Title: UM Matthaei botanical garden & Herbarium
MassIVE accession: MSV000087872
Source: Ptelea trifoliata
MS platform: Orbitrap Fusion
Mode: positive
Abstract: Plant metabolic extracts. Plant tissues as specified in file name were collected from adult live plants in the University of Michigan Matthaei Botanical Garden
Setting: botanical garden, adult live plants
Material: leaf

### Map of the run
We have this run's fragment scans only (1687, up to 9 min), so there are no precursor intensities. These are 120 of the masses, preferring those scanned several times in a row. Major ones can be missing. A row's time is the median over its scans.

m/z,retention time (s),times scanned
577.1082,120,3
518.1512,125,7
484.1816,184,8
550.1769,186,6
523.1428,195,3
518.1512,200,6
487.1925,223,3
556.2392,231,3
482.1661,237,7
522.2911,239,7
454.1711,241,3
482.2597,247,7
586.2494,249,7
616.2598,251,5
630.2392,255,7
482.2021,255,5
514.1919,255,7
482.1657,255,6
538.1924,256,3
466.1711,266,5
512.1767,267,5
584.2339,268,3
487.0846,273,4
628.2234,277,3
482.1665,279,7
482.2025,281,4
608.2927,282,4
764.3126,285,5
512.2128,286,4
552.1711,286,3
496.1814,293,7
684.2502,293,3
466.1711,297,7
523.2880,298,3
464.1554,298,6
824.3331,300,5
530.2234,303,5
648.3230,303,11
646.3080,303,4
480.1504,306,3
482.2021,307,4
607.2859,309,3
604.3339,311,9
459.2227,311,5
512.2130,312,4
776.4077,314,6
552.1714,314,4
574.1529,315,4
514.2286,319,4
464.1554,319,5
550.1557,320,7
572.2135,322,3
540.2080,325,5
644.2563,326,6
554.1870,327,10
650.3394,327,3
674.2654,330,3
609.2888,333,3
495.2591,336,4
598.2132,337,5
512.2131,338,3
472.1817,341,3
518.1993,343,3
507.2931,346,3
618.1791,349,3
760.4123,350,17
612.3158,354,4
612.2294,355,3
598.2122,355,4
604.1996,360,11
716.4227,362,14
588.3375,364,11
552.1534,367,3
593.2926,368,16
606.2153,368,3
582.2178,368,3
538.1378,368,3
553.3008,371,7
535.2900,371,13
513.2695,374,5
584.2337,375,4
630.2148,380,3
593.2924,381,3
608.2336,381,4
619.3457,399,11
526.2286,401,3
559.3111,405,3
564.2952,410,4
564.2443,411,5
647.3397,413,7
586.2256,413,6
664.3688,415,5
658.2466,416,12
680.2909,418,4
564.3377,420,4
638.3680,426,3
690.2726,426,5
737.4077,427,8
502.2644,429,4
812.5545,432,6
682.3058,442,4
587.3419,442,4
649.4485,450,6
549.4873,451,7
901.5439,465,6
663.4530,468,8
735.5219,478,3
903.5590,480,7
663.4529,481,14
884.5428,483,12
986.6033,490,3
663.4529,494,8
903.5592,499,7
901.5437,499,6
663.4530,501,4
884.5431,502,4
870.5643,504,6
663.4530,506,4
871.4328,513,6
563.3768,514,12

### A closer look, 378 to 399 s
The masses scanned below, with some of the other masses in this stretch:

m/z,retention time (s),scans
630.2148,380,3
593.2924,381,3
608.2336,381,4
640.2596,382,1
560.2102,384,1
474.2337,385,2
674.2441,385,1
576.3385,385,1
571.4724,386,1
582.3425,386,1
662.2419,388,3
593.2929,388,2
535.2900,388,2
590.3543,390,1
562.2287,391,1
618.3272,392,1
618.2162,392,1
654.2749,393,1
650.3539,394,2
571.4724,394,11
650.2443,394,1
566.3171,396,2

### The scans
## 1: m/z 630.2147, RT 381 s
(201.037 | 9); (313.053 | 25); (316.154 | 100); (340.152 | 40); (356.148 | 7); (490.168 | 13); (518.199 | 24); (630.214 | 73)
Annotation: Likely formula C29H37NO13 ([M+Na]+, ion C29H37NNaO13+). This ion alone may not settle the call. Confidence 0.79.
Fragment ions:
  201.037 C6H10NaO6+
  313.053 C11H14NaO9+
  316.154 C18H22NO4+
  340.152 C18H23NNaO4+
  490.168 C22H29NNaO10+
  518.199 C24H33NNaO10+
  630.214 C29H37NNaO13+ precursor

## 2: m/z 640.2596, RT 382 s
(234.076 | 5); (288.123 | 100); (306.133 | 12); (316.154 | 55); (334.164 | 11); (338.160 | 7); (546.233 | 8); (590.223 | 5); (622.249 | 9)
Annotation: Tentative composition C30H42NO14+. Confidence 0.73.
Fragment ions:
  234.076 C12H12NO4+
  288.123 C16H18NO4+
  306.133 C16H20NO5+
  316.154 C18H22NO4+
  334.164 C18H24NO5+
  338.160 C17H24NO6+
  546.233 C28H36NO10+ loss of C2H6O4
  590.223 C29H36NO12+
  622.249 C30H40NO13+ loss of H2O

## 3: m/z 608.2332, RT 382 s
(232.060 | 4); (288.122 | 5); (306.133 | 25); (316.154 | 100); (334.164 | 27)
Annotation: Elutes with scan 1, and together they fit one molecule, C29H37NO13, as [M+Na]+ there and [M+H]+ here. The ion is then C29H38NO13+.
Fragment ions:
  232.060 C12H10NO4+
  288.122 C16H18NO4+
  306.133 C16H20NO5+
  316.154 C18H22NO4+
  334.164 C18H24NO5+

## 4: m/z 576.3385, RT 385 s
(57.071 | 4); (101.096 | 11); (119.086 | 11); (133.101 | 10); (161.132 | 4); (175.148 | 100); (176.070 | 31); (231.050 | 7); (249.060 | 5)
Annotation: The ion is C28H50NO11+. A better scan would help confirm this. Confidence 0.90.
Fragment ions:
  57.071 C4H9+
  101.096 C6H13O+
  119.086 C9H11+
  133.101 C10H13+
  161.132 C12H17+
  175.148 C13H19+
  176.070 C10H10NO2+
  231.050 C9H11O7+
  249.060 C9H13O8+

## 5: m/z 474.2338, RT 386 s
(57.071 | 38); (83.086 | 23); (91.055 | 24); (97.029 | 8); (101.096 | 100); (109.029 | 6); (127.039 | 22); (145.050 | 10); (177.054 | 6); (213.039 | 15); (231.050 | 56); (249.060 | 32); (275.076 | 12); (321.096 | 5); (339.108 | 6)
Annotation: Likely formula C22H32O10 ([M+NH4]+, ion C22H36NO10+). Confidence 0.97.
Fragment ions:
  57.071 C4H9+
  83.086 C6H11+
  91.055 C7H7+
  97.029 C5H5O2+
  101.096 C6H13O+
  109.029 C6H5O2+
  127.039 C6H7O3+
  145.050 C6H9O4+
  177.054 C10H9O3+
  213.039 C9H9O6+
  231.050 C9H11O7+
  249.060 C9H13O8+
  275.076 C11H15O8+

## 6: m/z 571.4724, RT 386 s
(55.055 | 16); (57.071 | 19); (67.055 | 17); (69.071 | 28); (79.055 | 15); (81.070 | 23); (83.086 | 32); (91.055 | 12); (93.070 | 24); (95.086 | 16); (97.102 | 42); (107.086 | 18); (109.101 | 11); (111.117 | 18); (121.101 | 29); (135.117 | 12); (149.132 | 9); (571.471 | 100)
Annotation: Tentative composition C37H63O4+.
Fragment ions:
  55.055 C4H7+
  57.071 C4H9+
  67.055 C5H7+
  69.071 C5H9+
  79.055 C6H7+
  81.070 C6H9+
  83.086 C6H11+
  91.055 C7H7+
  93.070 C7H9+
  95.086 C7H11+
  97.102 C7H13+
  107.086 C8H11+
  109.101 C8H13+
  111.117 C8H15+
  121.101 C9H13+
  135.117 C10H15+
  149.132 C11H17+
  571.471 C37H63O4+ precursor

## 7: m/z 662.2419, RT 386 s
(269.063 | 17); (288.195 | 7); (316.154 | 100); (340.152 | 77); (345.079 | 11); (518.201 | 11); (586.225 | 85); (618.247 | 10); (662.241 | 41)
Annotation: Tentative composition C30H41NNaO14+. This ion alone may not settle the call. Confidence 0.69.
Fragment ions:
  269.063 C10H14NaO7+
  316.154 C18H22NO4+
  340.152 C18H23NNaO4+
  345.079 C12H18NaO10+
  586.225 C28H37NNaO11+ loss of C2H4O3
  662.241 C30H41NNaO14+ precursor

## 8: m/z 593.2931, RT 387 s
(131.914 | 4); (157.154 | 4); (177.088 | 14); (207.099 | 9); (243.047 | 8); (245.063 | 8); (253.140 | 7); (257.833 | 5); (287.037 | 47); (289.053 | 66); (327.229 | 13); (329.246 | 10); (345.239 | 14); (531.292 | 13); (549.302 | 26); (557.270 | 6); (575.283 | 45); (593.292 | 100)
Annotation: Likely formula C29H46O11 ([M+Na]+, ion C29H46NaO11+). Confidence 0.89.
Fragment ions:
  177.088 C9H14NaO2+
  207.099 C10H16NaO3+
  243.047 C8H12NaO7+
  245.063 C8H14NaO7+
  287.037 C9H12NaO9+
  289.053 C9H14NaO9+
  327.229 C20H32NaO2+
  329.246 C20H34NaO2+
  345.239 C20H34NaO3+
  531.292 C28H44NaO8+ loss of CH2O3
  549.302 C28H46NaO9+ loss of CO2
  575.283 C29H44NaO10+ loss of H2O
  593.292 C29H46NaO11+ precursor

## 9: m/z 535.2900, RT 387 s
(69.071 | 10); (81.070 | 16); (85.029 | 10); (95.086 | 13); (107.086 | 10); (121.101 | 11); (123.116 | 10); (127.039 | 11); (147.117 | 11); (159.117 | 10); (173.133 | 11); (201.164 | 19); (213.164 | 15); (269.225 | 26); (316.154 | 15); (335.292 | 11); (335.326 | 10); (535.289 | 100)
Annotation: Tentative composition C29H43O9+. Confidence 0.78.
Fragment ions:
  69.071 C5H9+
  81.070 C6H9+
  85.029 C4H5O2+
  95.086 C7H11+
  107.086 C8H11+
  121.101 C9H13+
  123.116 C9H15+
  127.039 C6H7O3+
  147.117 C11H15+
  159.117 C12H15+
  173.133 C13H17+
  201.164 C15H21+
  213.164 C16H21+
  535.289 C29H43O9+ precursor

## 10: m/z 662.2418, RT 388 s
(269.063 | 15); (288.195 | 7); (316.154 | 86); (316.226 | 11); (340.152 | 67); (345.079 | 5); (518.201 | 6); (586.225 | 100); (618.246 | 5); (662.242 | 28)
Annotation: Tentative formulas, best first: C30H41NNaO14+ 0.22.

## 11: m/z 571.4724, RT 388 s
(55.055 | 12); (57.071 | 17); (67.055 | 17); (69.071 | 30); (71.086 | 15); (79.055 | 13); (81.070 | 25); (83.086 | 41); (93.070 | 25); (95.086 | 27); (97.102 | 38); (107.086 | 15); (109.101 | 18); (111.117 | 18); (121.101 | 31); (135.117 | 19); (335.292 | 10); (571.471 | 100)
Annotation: Tentative composition C37H63O4+.
Fragment ions:
  55.055 C4H7+
  57.071 C4H9+
  67.055 C5H7+
  69.071 C5H9+
  71.086 C5H11+
  79.055 C6H7+
  81.070 C6H9+
  83.086 C6H11+
  93.070 C7H9+
  95.086 C7H11+
  97.102 C7H13+
  107.086 C8H11+
  109.101 C8H13+
  111.117 C8H15+
  121.101 C9H13+
  135.117 C10H15+
  571.471 C37H63O4+ precursor

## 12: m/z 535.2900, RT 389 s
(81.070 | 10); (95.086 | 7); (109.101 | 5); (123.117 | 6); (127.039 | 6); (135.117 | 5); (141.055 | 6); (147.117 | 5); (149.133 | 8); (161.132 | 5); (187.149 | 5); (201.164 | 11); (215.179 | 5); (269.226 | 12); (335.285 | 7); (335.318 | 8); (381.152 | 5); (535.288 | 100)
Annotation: Tentative composition C29H43O9+. Confidence 0.81.
Fragment ions:
  81.070 C6H9+
  95.086 C7H11+
  109.101 C8H13+
  123.117 C9H15+
  127.039 C6H7O3+
  135.117 C10H15+
  141.055 C7H9O3+
  147.117 C11H15+
  149.133 C11H17+
  161.132 C12H17+
  187.149 C14H19+
  201.164 C15H21+
  215.179 C16H23+
  269.226 C20H29+
  535.288 C29H43O9+ precursor

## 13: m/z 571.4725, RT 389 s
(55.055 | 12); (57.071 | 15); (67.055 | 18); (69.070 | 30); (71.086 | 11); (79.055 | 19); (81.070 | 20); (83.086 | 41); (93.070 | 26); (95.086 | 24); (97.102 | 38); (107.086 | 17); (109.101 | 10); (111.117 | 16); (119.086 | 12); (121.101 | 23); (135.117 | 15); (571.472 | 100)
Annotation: Tentative composition C37H63O4+.
Fragment ions:
  55.055 C4H7+
  57.071 C4H9+
  67.055 C5H7+
  69.070 C5H9+
  71.086 C5H11+
  79.055 C6H7+
  81.070 C6H9+
  83.086 C6H11+
  93.070 C7H9+
  95.086 C7H11+
  97.102 C7H13+
  107.086 C8H11+
  109.101 C8H13+
  111.117 C8H15+
  119.086 C9H11+
  121.101 C9H13+
  135.117 C10H15+
  571.472 C37H63O4+ precursor

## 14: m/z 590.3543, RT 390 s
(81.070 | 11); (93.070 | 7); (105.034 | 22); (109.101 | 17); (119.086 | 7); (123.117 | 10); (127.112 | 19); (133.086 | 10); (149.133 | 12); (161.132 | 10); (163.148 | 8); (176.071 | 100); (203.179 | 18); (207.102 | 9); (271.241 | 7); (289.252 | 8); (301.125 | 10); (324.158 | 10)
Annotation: Tentative composition C29H52NO11+. A better scan would help confirm this. Confidence 0.78.
Fragment ions:
  81.070 C6H9+
  93.070 C7H9+
  105.034 C7H5O+
  109.101 C8H13+
  119.086 C9H11+
  123.117 C9H15+
  127.112 C8H15O+
  133.086 C6H13O3+
  149.133 C11H17+
  161.132 C12H17+
  163.148 C12H19+
  176.071 C10H10NO2+
  203.179 C15H23+
  207.102 C12H15O3+
  271.241 C20H31+
  289.252 C20H33O+

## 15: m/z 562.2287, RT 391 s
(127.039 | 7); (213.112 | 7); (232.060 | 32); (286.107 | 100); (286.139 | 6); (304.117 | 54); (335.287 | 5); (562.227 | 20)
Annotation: Tentative formulas, best first: C28H36NO11+ 0.68. If C28H36NO11+: fragment formulas: 304.117 C16H18NO5+, 286.107 C16H16NO4+, 232.060 C12H10NO4+, 213.112 C11H17O4+, 127.039 C6H7O3+.

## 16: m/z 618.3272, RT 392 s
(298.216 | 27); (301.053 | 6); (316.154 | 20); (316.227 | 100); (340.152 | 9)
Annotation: Tentative formulas, best first: C33H48NO10+ 0.61. If C33H48NO10+: fragment formulas: 316.227 C20H30NO2+, 316.154 C18H22NO4+, 298.216 C20H28NO+.

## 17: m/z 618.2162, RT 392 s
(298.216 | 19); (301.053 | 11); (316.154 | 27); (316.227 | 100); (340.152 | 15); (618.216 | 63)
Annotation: Tentative formulas, best first: C28H37NNaO13+ 0.53. The first would be C28H37NO13 as [M+Na]+. If C28H37NNaO13+: fragment formulas: 340.152 C18H23NNaO4+, 316.227 C20H30NO2+, 301.053 C10H14NaO9+, 298.216 C20H28NO+.

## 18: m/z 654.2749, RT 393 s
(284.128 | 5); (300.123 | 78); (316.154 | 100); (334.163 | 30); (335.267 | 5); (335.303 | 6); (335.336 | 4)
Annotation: Tentative composition C31H44NO14+. A better scan would help confirm this. Confidence 0.76.
Fragment ions:
  284.128 C17H18NO3+
  300.123 C17H18NO4+
  316.154 C18H22NO4+

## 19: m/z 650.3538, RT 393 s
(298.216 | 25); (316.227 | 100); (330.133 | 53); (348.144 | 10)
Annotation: Tentative formulas, best first: C34H52NO11+ 0.55. If C34H52NO11+: assigned product ions: 348.144 C18H22NO6+, 330.133 C18H20NO5+, 316.227 C20H30NO2+, 298.216 C20H28NO+.

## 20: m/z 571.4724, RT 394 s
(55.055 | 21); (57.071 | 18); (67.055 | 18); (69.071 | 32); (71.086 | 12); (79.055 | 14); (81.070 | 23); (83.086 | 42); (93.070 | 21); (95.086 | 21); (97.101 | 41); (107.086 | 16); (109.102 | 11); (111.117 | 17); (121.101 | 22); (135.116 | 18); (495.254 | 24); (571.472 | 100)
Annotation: Tentative composition C37H63O4+.
Fragment ions:
  55.055 C4H7+
  57.071 C4H9+
  67.055 C5H7+
  69.071 C5H9+
  71.086 C5H11+
  79.055 C6H7+
  81.070 C6H9+
  83.086 C6H11+
  93.070 C7H9+
  95.086 C7H11+
  97.101 C7H13+
  107.086 C8H11+
  109.102 C8H13+
  111.117 C8H15+
  121.101 C9H13+
  135.116 C10H15+
  571.472 C37H63O4+ precursor

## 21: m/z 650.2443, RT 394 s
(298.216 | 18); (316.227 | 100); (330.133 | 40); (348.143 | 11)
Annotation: Tentative formulas, best first: C31H40NO14+ 0.78. If C31H40NO14+: fragment formulas: 348.143 C18H22NO6+, 330.133 C18H20NO5+, 316.227 C20H30NO2+, 298.216 C20H28NO+.

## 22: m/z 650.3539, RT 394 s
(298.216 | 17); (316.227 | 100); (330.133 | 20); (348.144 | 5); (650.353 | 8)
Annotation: Tentative composition C32H53NNaO11+. This ion alone may not settle the call. Confidence 0.53.
Fragment ions:
  298.216 C20H28NO+
  316.227 C20H30NO2+
  348.144 C18H22NO6+
  650.353 C32H53NNaO11+ precursor

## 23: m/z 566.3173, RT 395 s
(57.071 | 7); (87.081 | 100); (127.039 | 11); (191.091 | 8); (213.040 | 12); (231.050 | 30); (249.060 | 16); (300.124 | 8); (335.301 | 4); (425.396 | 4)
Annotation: Likely formula C26H44O12 ([M+NH4]+, ion C26H48NO12+). Confidence 0.79.
Fragment ions:
  57.071 C4H9+
  87.081 C5H11O+
  127.039 C6H7O3+
  191.091 C8H15O5+
  213.040 C9H9O6+
  231.050 C9H11O7+
  249.060 C9H13O8+
  300.124 C17H18NO4+

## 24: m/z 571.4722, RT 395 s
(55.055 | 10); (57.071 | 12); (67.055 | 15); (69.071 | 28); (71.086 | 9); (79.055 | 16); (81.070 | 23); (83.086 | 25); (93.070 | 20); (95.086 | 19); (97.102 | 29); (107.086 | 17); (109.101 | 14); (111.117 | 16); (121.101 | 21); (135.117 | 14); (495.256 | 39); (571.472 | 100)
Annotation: The ion is C37H63O4+. Confidence 0.99. Likely class: Glycerolipids.
Fragment ions:
  55.055 C4H7+
  57.071 C4H9+
  67.055 C5H7+
  69.071 C5H9+
  71.086 C5H11+
  79.055 C6H7+
  81.070 C6H9+
  83.086 C6H11+
  93.070 C7H9+
  95.086 C7H11+
  97.102 C7H13+
  107.086 C8H11+
  109.101 C8H13+
  111.117 C8H15+
  121.101 C9H13+
  135.117 C10H15+
  571.472 C37H63O4+ precursor

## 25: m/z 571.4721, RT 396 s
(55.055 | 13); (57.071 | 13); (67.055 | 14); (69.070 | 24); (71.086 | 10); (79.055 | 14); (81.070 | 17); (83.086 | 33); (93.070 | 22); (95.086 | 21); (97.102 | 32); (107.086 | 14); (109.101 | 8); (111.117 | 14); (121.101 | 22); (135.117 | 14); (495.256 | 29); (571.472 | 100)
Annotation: Tentative composition C37H63O4+.
Fragment ions:
  55.055 C4H7+
  57.071 C4H9+
  67.055 C5H7+
  69.070 C5H9+
  71.086 C5H11+
  79.055 C6H7+
  81.070 C6H9+
  83.086 C6H11+
  93.070 C7H9+
  95.086 C7H11+
  97.102 C7H13+
  107.086 C8H11+
  109.101 C8H13+
  111.117 C8H15+
  121.101 C9H13+
  135.117 C10H15+
  571.472 C37H63O4+ precursor

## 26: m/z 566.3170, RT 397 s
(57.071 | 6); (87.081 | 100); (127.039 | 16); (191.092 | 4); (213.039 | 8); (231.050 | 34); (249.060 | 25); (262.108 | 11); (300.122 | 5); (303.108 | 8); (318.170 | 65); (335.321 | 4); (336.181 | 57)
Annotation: Likely formula C26H44O12 ([M+NH4]+, ion C26H48NO12+). Confidence 0.75.
Fragment ions:
  57.071 C4H9+
  87.081 C5H11O+
  127.039 C6H7O3+
  191.092 C8H15O5+
  213.039 C9H9O6+
  231.050 C9H11O7+
  249.060 C9H13O8+
  262.108 C14H16NO4+
  300.122 C17H18NO4+
  303.108 C13H19O8+

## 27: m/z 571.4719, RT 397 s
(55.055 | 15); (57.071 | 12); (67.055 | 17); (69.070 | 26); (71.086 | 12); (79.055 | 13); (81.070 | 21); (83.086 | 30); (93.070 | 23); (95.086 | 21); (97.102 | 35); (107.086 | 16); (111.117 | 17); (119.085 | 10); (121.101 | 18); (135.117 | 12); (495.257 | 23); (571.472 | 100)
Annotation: Tentative composition C37H63O4+.
Fragment ions:
  55.055 C4H7+
  57.071 C4H9+
  67.055 C5H7+
  69.070 C5H9+
  71.086 C5H11+
  79.055 C6H7+
  81.070 C6H9+
  83.086 C6H11+
  93.070 C7H9+
  95.086 C7H11+
  97.102 C7H13+
  107.086 C8H11+
  111.117 C8H15+
  119.085 C9H11+
  121.101 C9H13+
  135.117 C10H15+
  571.472 C37H63O4+ precursor

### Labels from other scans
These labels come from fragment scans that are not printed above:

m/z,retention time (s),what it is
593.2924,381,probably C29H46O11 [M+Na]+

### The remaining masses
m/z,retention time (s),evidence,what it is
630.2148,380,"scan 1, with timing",probably [M+Na]+ of the molecule that gives 608.2336 (C29H37NO13)
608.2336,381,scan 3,probably C29H37NO13 [M+H]+
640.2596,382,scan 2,tentatively C30H42NO14+
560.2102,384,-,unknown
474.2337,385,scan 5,probably C22H32O10 [M+NH4]+
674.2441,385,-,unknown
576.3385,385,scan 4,probably C28H50NO11+
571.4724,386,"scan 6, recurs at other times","tentatively C37H63O4+ (perhaps background, or a peak's tail)"
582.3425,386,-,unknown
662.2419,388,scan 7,tentatively C30H41NNaO14+
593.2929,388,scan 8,probably C29H46O11 [M+Na]+
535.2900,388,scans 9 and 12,tentatively C29H43O9+
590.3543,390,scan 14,tentatively C29H52NO11+
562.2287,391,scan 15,unknown
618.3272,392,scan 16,unknown
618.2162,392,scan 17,unknown
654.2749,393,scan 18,tentatively C31H44NO14+
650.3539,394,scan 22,tentatively C32H53NNaO11+
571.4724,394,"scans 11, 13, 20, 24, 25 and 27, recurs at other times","tentatively C37H63O4+ (perhaps background, or a peak's tail)"
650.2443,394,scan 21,unknown
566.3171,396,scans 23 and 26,probably C26H44O12 [M+NH4]+

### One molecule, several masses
- At 381 s, 2 masses probably come from one molecule, C29H37NO13: 608.2336 [M+H]+ and 630.2148 [M+Na]+.